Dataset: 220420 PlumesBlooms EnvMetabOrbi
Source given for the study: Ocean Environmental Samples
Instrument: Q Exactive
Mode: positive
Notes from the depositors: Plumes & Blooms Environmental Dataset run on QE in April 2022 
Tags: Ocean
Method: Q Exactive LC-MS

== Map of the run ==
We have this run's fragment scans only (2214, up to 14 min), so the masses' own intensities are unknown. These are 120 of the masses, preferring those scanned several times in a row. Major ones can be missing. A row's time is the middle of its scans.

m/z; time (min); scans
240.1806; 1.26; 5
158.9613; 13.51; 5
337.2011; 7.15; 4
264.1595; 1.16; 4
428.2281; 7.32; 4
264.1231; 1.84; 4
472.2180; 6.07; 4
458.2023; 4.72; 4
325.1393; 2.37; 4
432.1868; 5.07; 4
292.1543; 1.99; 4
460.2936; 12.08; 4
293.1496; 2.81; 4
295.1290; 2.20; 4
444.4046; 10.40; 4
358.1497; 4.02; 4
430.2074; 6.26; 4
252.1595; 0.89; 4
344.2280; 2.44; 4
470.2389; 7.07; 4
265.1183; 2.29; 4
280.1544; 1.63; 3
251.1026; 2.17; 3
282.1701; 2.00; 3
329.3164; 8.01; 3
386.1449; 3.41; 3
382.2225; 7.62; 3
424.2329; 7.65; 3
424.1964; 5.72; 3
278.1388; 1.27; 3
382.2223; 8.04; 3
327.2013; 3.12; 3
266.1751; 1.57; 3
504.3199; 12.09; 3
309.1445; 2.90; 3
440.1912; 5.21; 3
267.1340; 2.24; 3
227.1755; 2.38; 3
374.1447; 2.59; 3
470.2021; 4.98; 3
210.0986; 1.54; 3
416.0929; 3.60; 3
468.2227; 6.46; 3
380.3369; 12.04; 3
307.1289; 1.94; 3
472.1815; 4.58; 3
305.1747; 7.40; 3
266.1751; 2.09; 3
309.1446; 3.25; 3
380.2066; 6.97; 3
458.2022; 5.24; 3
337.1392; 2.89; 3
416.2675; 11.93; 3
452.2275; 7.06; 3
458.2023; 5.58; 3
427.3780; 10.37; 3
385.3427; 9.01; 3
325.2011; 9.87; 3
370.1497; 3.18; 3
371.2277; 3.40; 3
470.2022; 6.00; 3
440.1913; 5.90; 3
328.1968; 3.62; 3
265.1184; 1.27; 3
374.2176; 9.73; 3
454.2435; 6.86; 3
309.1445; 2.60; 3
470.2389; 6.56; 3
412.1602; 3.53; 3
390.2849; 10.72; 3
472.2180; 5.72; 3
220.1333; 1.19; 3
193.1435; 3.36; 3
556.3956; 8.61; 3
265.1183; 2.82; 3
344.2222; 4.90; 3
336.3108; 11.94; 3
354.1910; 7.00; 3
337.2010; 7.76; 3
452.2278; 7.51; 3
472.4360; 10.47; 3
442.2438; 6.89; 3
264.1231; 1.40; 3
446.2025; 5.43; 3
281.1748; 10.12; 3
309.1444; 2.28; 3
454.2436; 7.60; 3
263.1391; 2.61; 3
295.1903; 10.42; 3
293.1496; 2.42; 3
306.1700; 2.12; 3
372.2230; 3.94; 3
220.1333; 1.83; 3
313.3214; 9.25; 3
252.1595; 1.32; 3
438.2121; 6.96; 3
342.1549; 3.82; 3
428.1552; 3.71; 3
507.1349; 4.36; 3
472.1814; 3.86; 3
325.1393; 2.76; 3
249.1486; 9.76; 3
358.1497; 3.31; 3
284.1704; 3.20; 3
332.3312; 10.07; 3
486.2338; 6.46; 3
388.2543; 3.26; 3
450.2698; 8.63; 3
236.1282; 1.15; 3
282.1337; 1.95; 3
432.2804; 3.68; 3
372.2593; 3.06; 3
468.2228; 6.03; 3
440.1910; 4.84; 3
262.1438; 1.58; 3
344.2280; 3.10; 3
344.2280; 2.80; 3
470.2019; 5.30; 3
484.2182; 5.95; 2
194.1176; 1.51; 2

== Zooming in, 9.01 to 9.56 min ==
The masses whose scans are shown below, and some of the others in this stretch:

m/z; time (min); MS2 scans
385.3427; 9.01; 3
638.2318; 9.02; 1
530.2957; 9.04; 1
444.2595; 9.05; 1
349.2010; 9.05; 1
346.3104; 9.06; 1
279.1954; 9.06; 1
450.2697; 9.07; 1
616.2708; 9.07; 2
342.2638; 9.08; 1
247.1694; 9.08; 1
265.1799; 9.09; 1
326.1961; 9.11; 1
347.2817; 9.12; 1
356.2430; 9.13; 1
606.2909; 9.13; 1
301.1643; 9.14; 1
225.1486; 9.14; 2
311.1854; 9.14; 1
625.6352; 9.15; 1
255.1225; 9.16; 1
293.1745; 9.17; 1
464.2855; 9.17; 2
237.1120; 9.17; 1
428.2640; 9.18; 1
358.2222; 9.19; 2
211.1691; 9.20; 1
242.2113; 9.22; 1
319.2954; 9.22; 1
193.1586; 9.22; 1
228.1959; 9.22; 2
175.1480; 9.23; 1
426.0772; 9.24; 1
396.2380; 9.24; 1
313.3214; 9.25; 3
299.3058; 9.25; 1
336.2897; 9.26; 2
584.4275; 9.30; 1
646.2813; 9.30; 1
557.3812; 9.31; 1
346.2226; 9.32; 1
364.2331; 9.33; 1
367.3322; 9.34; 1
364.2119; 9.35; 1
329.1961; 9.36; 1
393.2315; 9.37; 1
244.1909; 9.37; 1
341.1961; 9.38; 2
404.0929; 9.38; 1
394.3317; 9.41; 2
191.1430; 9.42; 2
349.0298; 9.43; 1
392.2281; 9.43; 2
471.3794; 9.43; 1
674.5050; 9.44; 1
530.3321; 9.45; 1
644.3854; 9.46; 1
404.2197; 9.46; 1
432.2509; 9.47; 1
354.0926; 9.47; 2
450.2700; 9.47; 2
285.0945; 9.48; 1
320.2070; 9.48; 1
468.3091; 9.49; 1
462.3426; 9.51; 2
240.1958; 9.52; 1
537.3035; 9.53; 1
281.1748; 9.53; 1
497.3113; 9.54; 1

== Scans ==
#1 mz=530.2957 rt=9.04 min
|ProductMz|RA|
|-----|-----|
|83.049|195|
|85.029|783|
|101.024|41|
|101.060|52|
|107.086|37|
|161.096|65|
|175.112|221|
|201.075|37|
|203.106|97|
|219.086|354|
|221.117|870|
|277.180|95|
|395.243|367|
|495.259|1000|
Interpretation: Likely formula C26H40O10 ([M+NH4]+, ion C26H44NO10+).
Peaks:
  83.049 = C5H7O+
  85.029 = C4H5O2+
  101.024 = C4H5O3+
  101.060 = C5H9O2+
  161.096 = C11H13O+
  175.112 = C12H15O+
  203.106 = C13H15O2+
  219.086 = C9H15O6+
  221.117 = C13H17O3+
  277.180 = C17H25O3+
  395.243 = C22H35O6+
  495.259 = C26H39O9+ (H2O + NH3 lost)

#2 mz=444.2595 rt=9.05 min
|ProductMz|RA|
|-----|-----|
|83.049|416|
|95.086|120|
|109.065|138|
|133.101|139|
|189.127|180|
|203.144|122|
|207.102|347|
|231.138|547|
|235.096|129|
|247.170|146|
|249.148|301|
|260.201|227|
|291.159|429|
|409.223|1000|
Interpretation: Ion formula probably C22H38NO8+.
Peaks:
  83.049 = C5H7O+
  95.086 = C7H11+
  109.065 = C7H9O+
  133.101 = C10H13+
  189.127 = C13H17O+
  203.144 = C14H19O+
  207.102 = C12H15O3+
  231.138 = C15H19O2+
  235.096 = C13H15O4+
  247.170 = C16H23O2+
  249.148 = C15H21O3+
  260.201 = C17H26NO+
  409.223 = C22H33O7+ (H2O + NH3 lost)

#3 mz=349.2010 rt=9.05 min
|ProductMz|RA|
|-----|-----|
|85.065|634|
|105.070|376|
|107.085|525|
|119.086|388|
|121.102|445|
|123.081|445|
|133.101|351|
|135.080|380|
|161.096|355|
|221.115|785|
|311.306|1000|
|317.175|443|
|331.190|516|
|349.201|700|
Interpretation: Likely formula C20H28O5 ([M+H]+, ion C20H29O5+).
Peaks:
  85.065 = C5H9O+
  105.070 = C8H9+
  107.085 = C8H11+
  119.086 = C9H11+
  121.102 = C9H13+
  123.081 = C8H11O+
  133.101 = C10H13+
  135.080 = C9H11O+
  161.096 = C11H13O+
  317.175 = C19H25O4+ (CH4O lost)
  331.190 = C20H27O4+ (H2O lost)
  349.201 = precursor

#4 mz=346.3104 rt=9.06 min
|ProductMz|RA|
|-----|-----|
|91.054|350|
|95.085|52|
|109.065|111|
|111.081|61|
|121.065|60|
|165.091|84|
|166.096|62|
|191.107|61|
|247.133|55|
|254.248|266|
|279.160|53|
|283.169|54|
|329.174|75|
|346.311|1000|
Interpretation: Ion formula probably C23H40NO+.
Peaks:
  91.054 = C7H7+
  95.085 = C7H11+
  109.065 = C7H9O+
  111.081 = C7H11O+
  121.065 = C8H9O+
  254.248 = C16H32NO+ (C7H8 lost)
  346.311 = precursor

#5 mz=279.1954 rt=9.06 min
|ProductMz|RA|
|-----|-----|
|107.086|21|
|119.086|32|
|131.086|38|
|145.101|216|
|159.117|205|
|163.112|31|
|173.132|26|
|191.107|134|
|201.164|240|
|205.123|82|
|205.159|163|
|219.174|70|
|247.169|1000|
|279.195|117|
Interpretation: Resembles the [M+H]+ spectrum of Methyl jasmonate (CCC=CCC1C(=O)CCC1CC(=O)OC, m/z 225.1485); the precursor differs by +C4H6. So [M+H]+ of C17H26O3. Treat the relationship as a lead only.
Peaks:
  107.086 = C8H11+
  119.086 = C9H11+
  131.086 = C10H11+
  145.101 = C11H13+
  159.117 = C12H15+
  163.112 = C11H15O+
  173.132 = C13H17+
  191.107 = C12H15O2+ (C5H12O lost)
  201.164 = C15H21+ (C2H6O3 lost)
  205.123 = C13H17O2+ (C4H10O lost)
  205.159 = C14H21O+ (C3H6O2 lost)
  219.174 = C15H23O+ (C2H4O2 lost)
  247.169 = C16H23O2+ (CH4O lost)
  279.195 = precursor

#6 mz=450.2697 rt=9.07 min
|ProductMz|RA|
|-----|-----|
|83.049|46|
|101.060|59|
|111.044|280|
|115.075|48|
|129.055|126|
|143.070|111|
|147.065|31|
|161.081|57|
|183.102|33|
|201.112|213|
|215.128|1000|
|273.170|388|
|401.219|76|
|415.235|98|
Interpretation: Likely formula C21H36O9 ([M+NH4]+, ion C21H40NO9+).
Peaks:
  83.049 = C5H7O+
  101.060 = C5H9O2+
  111.044 = C6H7O2+
  115.075 = C6H11O2+
  129.055 = C6H9O3+
  143.070 = C7H11O3+
  161.081 = C7H13O4+
  201.112 = C10H17O4+
  215.128 = C11H19O4+
  273.170 = C14H25O5+

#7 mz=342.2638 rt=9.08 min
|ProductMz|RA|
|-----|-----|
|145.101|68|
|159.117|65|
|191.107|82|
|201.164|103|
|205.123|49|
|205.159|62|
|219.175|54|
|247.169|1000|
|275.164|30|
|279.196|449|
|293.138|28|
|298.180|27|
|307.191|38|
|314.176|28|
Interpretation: Likely formula C19H32O4 ([M+NH4]+, ion C19H36NO4+).
Peaks:
  145.101 = C11H13+
  159.117 = C12H15+
  247.169 = C16H23O2+
  279.196 = C17H27O3+

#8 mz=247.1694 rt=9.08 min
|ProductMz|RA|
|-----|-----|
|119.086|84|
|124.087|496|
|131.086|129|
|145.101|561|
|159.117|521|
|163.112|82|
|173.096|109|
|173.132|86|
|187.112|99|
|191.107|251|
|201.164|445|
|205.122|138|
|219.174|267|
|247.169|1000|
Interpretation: Ion formula C16H23O2+; adduct and structure open.
Peaks:
  119.086 = C9H11+
  131.086 = C10H11+
  145.101 = C11H13+
  159.117 = C12H15+ (C4H8O2 lost)
  163.112 = C11H15O+ (C5H8O lost)
  173.096 = C12H13O+ (C4H10O lost)
  173.132 = C13H17+ (C3H6O2 lost)
  187.112 = C13H15O+ (C3H8O lost)
  191.107 = C12H15O2+ (C4H8 lost)
  201.164 = C15H21+ (CH2O2 lost)
  205.122 = C13H17O2+ (C3H6 lost)
  219.174 = C15H23O+ (CO lost)
  247.169 = precursor

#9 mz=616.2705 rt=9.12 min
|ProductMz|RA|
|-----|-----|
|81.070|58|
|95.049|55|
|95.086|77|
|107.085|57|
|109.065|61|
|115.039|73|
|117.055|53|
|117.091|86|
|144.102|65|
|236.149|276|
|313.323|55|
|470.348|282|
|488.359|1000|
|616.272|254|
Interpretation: Small ions: 144.102 C7H14NO2+, 117.091 C6H13O2+, 117.055 C5H9O3+, 115.039 C5H7O3+, 109.065 C7H9O+, 107.085 C8H11+, 95.086 C7H11+, 95.049 C6H7O+, 81.070 C6H9+. Formula: undetermined. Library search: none.

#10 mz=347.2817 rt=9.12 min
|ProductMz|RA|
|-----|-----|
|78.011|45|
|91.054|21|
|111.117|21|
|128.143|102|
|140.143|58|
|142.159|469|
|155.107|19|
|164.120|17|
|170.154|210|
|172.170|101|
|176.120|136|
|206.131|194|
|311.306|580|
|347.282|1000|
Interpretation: Mass differences fit HCl to 311.306. Small ions: 172.170 C10H22NO+, 170.154 C10H20NO+, 142.159 C9H20N+, 140.143 C9H18N+, 128.143 C8H18N+. Formula: undetermined. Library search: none.

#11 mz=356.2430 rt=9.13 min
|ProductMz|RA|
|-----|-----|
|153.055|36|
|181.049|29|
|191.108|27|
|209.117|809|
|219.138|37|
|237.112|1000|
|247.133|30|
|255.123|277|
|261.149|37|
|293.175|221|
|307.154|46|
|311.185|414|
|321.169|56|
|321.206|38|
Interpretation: Ion formula probably C19H34NO5+.
Peaks:
  209.117 = C12H17O3+
  255.123 = C13H19O5+
  293.175 = C17H25O4+
  311.185 = C17H27O5+ (C2H7N lost)

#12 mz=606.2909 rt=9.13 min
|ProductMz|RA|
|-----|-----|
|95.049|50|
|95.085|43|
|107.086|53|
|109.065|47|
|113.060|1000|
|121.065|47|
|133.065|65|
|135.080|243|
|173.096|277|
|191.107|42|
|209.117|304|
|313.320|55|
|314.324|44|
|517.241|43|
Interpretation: Likely formula C31H40O11 ([M+NH4]+, ion C31H44NO11+).
Peaks:
  95.049 = C6H7O+
  95.085 = C7H11+
  107.086 = C8H11+
  109.065 = C7H9O+
  113.060 = C6H9O2+
  121.065 = C8H9O+
  133.065 = C9H9O+
  135.080 = C9H11O+
  173.096 = C12H13O+
  191.107 = C12H15O2+
  209.117 = C12H17O3+

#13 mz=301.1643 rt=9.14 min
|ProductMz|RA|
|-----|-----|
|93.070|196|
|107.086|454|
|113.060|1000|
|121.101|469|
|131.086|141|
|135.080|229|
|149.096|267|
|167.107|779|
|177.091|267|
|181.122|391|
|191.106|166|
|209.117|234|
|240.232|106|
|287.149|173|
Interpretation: Likely formula C15H24O6 ([M+H]+, ion C15H25O6+).
Peaks:
  93.070 = C7H9+
  107.086 = C8H11+
  113.060 = C6H9O2+
  121.101 = C9H13+
  131.086 = C10H11+
  135.080 = C9H11O+
  149.096 = C10H13O+
  167.107 = C10H15O2+
  181.122 = C11H17O2+
  191.106 = C12H15O2+
  209.117 = C12H17O3+ (C3H8O3 lost)
  287.149 = C14H23O6+ (CH2 lost)

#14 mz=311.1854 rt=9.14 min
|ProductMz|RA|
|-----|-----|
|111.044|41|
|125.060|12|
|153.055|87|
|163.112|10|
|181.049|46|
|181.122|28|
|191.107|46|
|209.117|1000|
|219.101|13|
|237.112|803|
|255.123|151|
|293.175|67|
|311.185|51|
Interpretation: Ion formula probably C17H27O5+.
Peaks:
  111.044 = C6H7O2+
  153.055 = C8H9O3+
  181.049 = C9H9O4+
  191.107 = C12H15O2+
  209.117 = C12H17O3+
  237.112 = C13H17O4+ (C4H10O lost)
  255.123 = C13H19O5+ (C4H8 lost)
  293.175 = C17H25O4+ (H2O lost)
  311.185 = precursor

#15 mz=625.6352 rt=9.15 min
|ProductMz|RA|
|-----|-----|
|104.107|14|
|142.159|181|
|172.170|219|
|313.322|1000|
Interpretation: Ion formula probably C38H81N4O2+.
Peaks:
  142.159 = C9H20N+
  172.170 = C10H22NO+
  313.322 = C19H41N2O+

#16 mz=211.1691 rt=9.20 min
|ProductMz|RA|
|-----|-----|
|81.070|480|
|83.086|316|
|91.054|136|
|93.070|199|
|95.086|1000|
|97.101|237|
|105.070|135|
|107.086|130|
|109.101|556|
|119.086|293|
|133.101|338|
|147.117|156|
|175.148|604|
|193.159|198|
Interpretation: Probably FA 13:1;O, C13H24O3, as [M+H-H2O]+.
Peaks:
  81.070 = C6H9+
  83.086 = C6H11+
  91.054 = C7H7+
  93.070 = C7H9+
  95.086 = C7H11+
  97.101 = C7H13+
  105.070 = C8H9+
  107.086 = C8H11+
  109.101 = C8H13+
  133.101 = C10H13+
  147.117 = C11H15+
  175.148 = C13H19+ (2 H2O lost)
  193.159 = C13H21O+ (H2O lost)

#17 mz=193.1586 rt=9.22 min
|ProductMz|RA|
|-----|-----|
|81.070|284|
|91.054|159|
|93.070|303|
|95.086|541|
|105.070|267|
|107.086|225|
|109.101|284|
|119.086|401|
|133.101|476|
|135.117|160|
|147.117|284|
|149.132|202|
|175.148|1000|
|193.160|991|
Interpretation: Appears at about the same time as scan 16, and together they fit one molecule, C13H24O3, as [M+H-H2O]+ there and [M+H-2H2O]+ here. That would make the ion C13H21O+.
Peaks:
  81.070 = C6H9+
  91.054 = C7H7+
  93.070 = C7H9+
  95.086 = C7H11+ (C6H10O lost)
  105.070 = C8H9+ (C5H12O lost)
  107.086 = C8H11+ (C5H10O lost)
  109.101 = C8H13+ (C5H8O lost)
  119.086 = C9H11+ (C4H10O lost)
  133.101 = C10H13+ (C3H8O lost)
  135.117 = C10H15+ (C3H6O lost)
  147.117 = C11H15+ (C2H6O lost)
  149.132 = C11H17+ (C2H4O lost)
  175.148 = C13H19+ (H2O lost)
  193.160 = precursor

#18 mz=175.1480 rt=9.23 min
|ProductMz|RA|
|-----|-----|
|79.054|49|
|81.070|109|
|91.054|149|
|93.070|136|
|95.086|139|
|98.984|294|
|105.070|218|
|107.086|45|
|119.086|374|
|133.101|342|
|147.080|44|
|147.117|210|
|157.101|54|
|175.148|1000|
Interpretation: Ion formula C13H19+; adduct and structure open. May be an in-source fragment.
Peaks:
  79.054 = C6H7+ (C7H12 lost)
  81.070 = C6H9+ (C7H10 lost)
  91.054 = C7H7+ (C6H12 lost)
  93.070 = C7H9+ (C6H10 lost)
  95.086 = C7H11+ (C6H8 lost)
  105.070 = C8H9+ (C5H10 lost)
  107.086 = C8H11+ (C5H8 lost)
  119.086 = C9H11+ (C4H8 lost)
  133.101 = C10H13+ (C3H6 lost)
  147.117 = C11H15+ (C2H4 lost)
  175.148 = precursor

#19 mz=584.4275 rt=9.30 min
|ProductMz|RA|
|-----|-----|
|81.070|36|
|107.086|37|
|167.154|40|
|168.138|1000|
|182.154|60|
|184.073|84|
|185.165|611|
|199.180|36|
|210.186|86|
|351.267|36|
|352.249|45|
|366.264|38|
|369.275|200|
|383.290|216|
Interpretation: Small ions: 168.138 C10H18NO+. Ranked ion formulas (unconfirmed): C31H58N3O7+ 0.16. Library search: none.

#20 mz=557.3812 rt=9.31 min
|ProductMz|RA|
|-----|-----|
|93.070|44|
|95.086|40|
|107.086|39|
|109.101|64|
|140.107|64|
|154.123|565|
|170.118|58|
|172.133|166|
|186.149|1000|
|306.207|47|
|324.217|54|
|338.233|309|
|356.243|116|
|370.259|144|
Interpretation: Small ions: 172.133 C9H18NO2+, 170.118 C9H16NO2+, 154.123 C9H16NO+, 140.107 C8H14NO+, 109.101 C8H13+. Formula: undetermined. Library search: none.

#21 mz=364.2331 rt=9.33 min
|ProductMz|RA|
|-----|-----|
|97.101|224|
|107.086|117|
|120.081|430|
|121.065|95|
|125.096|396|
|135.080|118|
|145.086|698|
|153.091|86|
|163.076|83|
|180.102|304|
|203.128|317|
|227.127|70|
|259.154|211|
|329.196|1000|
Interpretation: Ion formula C17H34NO7+; adduct and structure open.
Peaks:
  97.101 = C7H13+
  107.086 = C8H11+
  121.065 = C8H9O+
  125.096 = C8H13O+
  135.080 = C9H11O+
  145.086 = C7H13O3+
  153.091 = C9H13O2+
  163.076 = C10H11O2+
  180.102 = C10H14NO2+
  203.128 = C10H19O4+
  259.154 = C13H23O5+
  329.196 = C17H29O6+ (H2O + NH3 lost)

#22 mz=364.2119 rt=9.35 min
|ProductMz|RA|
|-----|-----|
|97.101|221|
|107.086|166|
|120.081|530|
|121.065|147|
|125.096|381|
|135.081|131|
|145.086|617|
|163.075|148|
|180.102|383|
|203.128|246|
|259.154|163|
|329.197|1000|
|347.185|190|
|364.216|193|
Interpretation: Likely formula C20H29NO5 ([M+H]+, ion C20H30NO5+). Likely class: Carboxylic acids and derivatives.
Peaks:
  97.101 = C7H13+
  107.086 = C8H11+
  120.081 = C8H10N+
  121.065 = C8H9O+
  125.096 = C8H13O+
  135.081 = C9H11O+
  145.086 = C7H13O3+
  163.075 = C10H11O2+
  180.102 = C10H14NO2+
  203.128 = C10H19O4+
  259.154 = C13H23O5+
  347.185 = C20H27O5+ (NH3 lost)
  364.216 = precursor

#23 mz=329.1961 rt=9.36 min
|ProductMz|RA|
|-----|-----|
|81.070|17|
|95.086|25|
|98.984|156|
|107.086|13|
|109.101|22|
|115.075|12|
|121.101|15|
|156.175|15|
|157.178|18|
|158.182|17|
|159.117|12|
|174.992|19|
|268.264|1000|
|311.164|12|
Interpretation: Ion formula probably C17H29O6+. Another ion of the same compound would help confirm this. Some main peaks are unassigned, so the spectrum may be mixed.

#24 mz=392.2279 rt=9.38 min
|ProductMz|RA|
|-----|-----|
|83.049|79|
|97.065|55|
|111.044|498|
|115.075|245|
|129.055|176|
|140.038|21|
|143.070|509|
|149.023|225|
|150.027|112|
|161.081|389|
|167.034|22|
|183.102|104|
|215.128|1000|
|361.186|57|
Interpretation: Likely formula C18H30O8 ([M+NH4]+, ion C18H34NO8+).
Peaks:
  83.049 = C5H7O+
  97.065 = C6H9O+
  111.044 = C6H7O2+
  115.075 = C6H11O2+
  129.055 = C6H9O3+
  143.070 = C7H11O3+
  149.023 = C8H5O3+
  161.081 = C7H13O4+
  183.102 = C10H15O3+
  215.128 = C11H19O4+
  361.186 = C17H29O8+ (CH5N lost)
Structure candidates for C18H30O8 [M+NH4]+, most likely first:
  COC(=O)CCCCC(=O)OCCCCOC(=O)CCCCC(=O)OC 0.31
  none of these 0.69

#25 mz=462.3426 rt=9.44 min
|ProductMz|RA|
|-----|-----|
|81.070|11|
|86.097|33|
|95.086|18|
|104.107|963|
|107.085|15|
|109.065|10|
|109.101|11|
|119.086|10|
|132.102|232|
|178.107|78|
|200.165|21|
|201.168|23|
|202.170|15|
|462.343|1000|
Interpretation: Ion formula C24H48NO7+; adduct and structure open.
Peaks:
  104.107 = C5H14NO+
  132.102 = C6H14NO2+
  178.107 = C7H16NO4+
  462.343 = precursor

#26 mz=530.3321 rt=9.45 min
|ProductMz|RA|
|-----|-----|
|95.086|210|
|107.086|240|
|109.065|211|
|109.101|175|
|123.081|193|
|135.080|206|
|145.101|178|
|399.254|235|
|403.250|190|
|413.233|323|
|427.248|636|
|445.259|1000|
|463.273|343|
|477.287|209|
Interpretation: Likely formula C27H44O9 ([M+NH4]+, ion C27H48NO9+).
Peaks:
  95.086 = C7H11+
  107.086 = C8H11+
  109.065 = C7H9O+
  109.101 = C8H13+
  123.081 = C8H11O+
  135.080 = C9H11O+
  145.101 = C11H13+
  399.254 = C25H35O4+
  413.233 = C25H33O5+
  427.248 = C26H35O5+
  445.259 = C26H37O6+

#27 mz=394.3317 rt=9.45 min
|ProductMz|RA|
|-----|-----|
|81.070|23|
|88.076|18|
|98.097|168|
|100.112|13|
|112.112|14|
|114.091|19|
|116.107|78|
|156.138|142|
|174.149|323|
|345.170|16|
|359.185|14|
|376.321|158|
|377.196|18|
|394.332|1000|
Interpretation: Likely formula C24H43NO3 ([M+H]+, ion C24H44NO3+).
Peaks:
  81.070 = C6H9+
  88.076 = C4H10NO+
  98.097 = C6H12N+
  100.112 = C6H14N+
  112.112 = C7H14N+
  114.091 = C6H12NO+
  116.107 = C6H14NO+
  156.138 = C9H18NO+
  174.149 = C9H20NO2+
  376.321 = C24H42NO2+ (H2O lost)
  394.332 = precursor

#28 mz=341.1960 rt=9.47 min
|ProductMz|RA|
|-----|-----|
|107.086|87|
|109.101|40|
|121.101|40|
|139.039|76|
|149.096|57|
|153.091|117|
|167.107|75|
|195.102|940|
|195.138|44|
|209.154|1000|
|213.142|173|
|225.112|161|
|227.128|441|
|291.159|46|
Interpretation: Likely formula C18H28O6 ([M+H]+, ion C18H29O6+).
Peaks:
  107.086 = C8H11+
  121.101 = C9H13+
  139.039 = C7H7O3+
  149.096 = C10H13O+
  153.091 = C9H13O2+
  167.107 = C10H15O2+
  195.102 = C11H15O3+
  195.138 = C12H19O2+
  209.154 = C13H21O2+
  225.112 = C12H17O4+
  227.128 = C12H19O4+
  291.159 = C17H23O4+

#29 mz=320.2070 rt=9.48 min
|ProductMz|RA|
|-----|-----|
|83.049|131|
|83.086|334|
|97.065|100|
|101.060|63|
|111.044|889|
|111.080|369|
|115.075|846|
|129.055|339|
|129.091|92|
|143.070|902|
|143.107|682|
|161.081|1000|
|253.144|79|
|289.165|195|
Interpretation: Ion formula C15H30NO6+; adduct and structure open.
Peaks:
  83.049 = C5H7O+
  83.086 = C6H11+
  97.065 = C6H9O+
  101.060 = C5H9O2+
  111.044 = C6H7O2+
  111.080 = C7H11O+
  115.075 = C6H11O2+
  129.055 = C6H9O3+
  129.091 = C7H13O2+
  143.070 = C7H11O3+
  143.107 = C8H15O2+
  161.081 = C7H13O4+
  253.144 = C14H21O4+
  289.165 = C14H25O6+ (CH5N lost)

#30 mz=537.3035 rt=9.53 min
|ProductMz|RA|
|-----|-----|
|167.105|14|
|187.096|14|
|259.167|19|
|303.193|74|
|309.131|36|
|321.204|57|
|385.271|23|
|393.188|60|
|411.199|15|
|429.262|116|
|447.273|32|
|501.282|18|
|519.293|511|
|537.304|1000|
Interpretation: Likely formula C27H46O9 ([M+Na]+, ion C27H46NaO9+).
Peaks:
  303.193 = C17H28NaO3+
  309.131 = C14H22NaO6+
  321.204 = C17H30NaO4+
  385.271 = C23H38NaO3+
  393.188 = C19H30NaO7+
  429.262 = C24H38NaO5+
  447.273 = C26H39O6+
  519.293 = C27H44NaO8+ (H2O lost)
  537.304 = precursor

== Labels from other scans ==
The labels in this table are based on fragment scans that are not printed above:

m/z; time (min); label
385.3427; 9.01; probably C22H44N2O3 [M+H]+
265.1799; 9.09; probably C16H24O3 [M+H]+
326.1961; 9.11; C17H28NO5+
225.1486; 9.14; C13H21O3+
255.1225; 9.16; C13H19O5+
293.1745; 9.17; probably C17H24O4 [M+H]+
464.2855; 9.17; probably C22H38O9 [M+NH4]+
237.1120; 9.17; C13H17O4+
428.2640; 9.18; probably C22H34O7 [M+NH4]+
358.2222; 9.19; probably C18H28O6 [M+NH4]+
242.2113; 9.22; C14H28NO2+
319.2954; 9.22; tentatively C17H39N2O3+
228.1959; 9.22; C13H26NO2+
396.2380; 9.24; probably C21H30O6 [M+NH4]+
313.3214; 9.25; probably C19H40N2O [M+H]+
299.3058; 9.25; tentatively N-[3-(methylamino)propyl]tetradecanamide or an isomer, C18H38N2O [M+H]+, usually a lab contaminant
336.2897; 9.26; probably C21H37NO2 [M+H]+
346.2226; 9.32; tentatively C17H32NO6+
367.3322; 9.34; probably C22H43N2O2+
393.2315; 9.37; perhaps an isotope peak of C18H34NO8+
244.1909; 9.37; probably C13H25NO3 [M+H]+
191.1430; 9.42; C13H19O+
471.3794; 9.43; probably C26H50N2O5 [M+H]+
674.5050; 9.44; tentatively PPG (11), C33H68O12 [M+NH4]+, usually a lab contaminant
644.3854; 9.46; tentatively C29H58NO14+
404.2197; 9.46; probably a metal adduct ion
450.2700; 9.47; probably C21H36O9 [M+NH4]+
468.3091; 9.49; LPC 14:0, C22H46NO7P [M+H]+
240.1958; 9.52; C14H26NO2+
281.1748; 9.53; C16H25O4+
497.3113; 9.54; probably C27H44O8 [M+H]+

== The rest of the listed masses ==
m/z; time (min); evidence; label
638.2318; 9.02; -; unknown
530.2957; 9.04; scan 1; probably C26H40O10 [M+NH4]+
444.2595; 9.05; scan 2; tentatively C22H38NO8+
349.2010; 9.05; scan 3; probably C20H28O5 [M+H]+
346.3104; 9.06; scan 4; tentatively C23H40NO+
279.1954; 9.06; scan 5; probably C17H26O3 [M+H]+
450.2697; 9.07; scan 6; probably C21H36O9 [M+NH4]+
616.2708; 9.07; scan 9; unknown
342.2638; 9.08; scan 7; probably C19H32O4 [M+NH4]+
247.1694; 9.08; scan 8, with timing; probably [M+H-H2O]+ of the molecule that gives 265.1799 (C16H24O3)
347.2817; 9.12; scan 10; unknown
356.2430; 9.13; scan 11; tentatively C19H34NO5+
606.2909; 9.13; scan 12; probably C31H40O11 [M+NH4]+
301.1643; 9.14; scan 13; probably C15H24O6 [M+H]+
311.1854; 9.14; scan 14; tentatively C17H27O5+
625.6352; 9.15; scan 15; tentatively C38H81N4O2+
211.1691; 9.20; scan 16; likely FA 13:1;O, C13H24O3 [M+H-H2O]+
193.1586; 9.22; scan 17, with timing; probably [M+H-2H2O]+ of the molecule that gives 211.1691 (likely FA 13:1;O)
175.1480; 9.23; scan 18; C13H19+
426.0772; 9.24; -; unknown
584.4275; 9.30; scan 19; unknown
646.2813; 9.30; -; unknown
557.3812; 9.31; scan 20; unknown
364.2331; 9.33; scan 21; C17H34NO7+
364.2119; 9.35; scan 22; probably C20H29NO5 [M+H]+
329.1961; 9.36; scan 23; tentatively C17H29O6+ (the spectrum may be mixed)
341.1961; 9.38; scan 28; probably C18H28O6 [M+H]+
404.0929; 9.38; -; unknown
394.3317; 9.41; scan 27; probably C24H43NO3 [M+H]+
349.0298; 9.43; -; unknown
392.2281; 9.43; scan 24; probably C18H30O8 [M+NH4]+
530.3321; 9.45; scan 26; probably C27H44O9 [M+NH4]+
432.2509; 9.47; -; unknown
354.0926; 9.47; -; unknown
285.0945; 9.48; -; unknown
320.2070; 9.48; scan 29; C15H30NO6+
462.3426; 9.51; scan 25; C24H48NO7+
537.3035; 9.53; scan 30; probably C27H46O9 [M+Na]+

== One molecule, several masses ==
- At 9.09 min, 2 masses probably come from one molecule, C16H24O3: 265.1799 [M+H]+ and 247.1694 [M+H-H2O]+.
- At 9.20 min, 2 masses probably come from one molecule, likely FA 13:1;O (C13H24O3): 211.1691 [M+H-H2O]+ and 193.1586 [M+H-2H2O]+.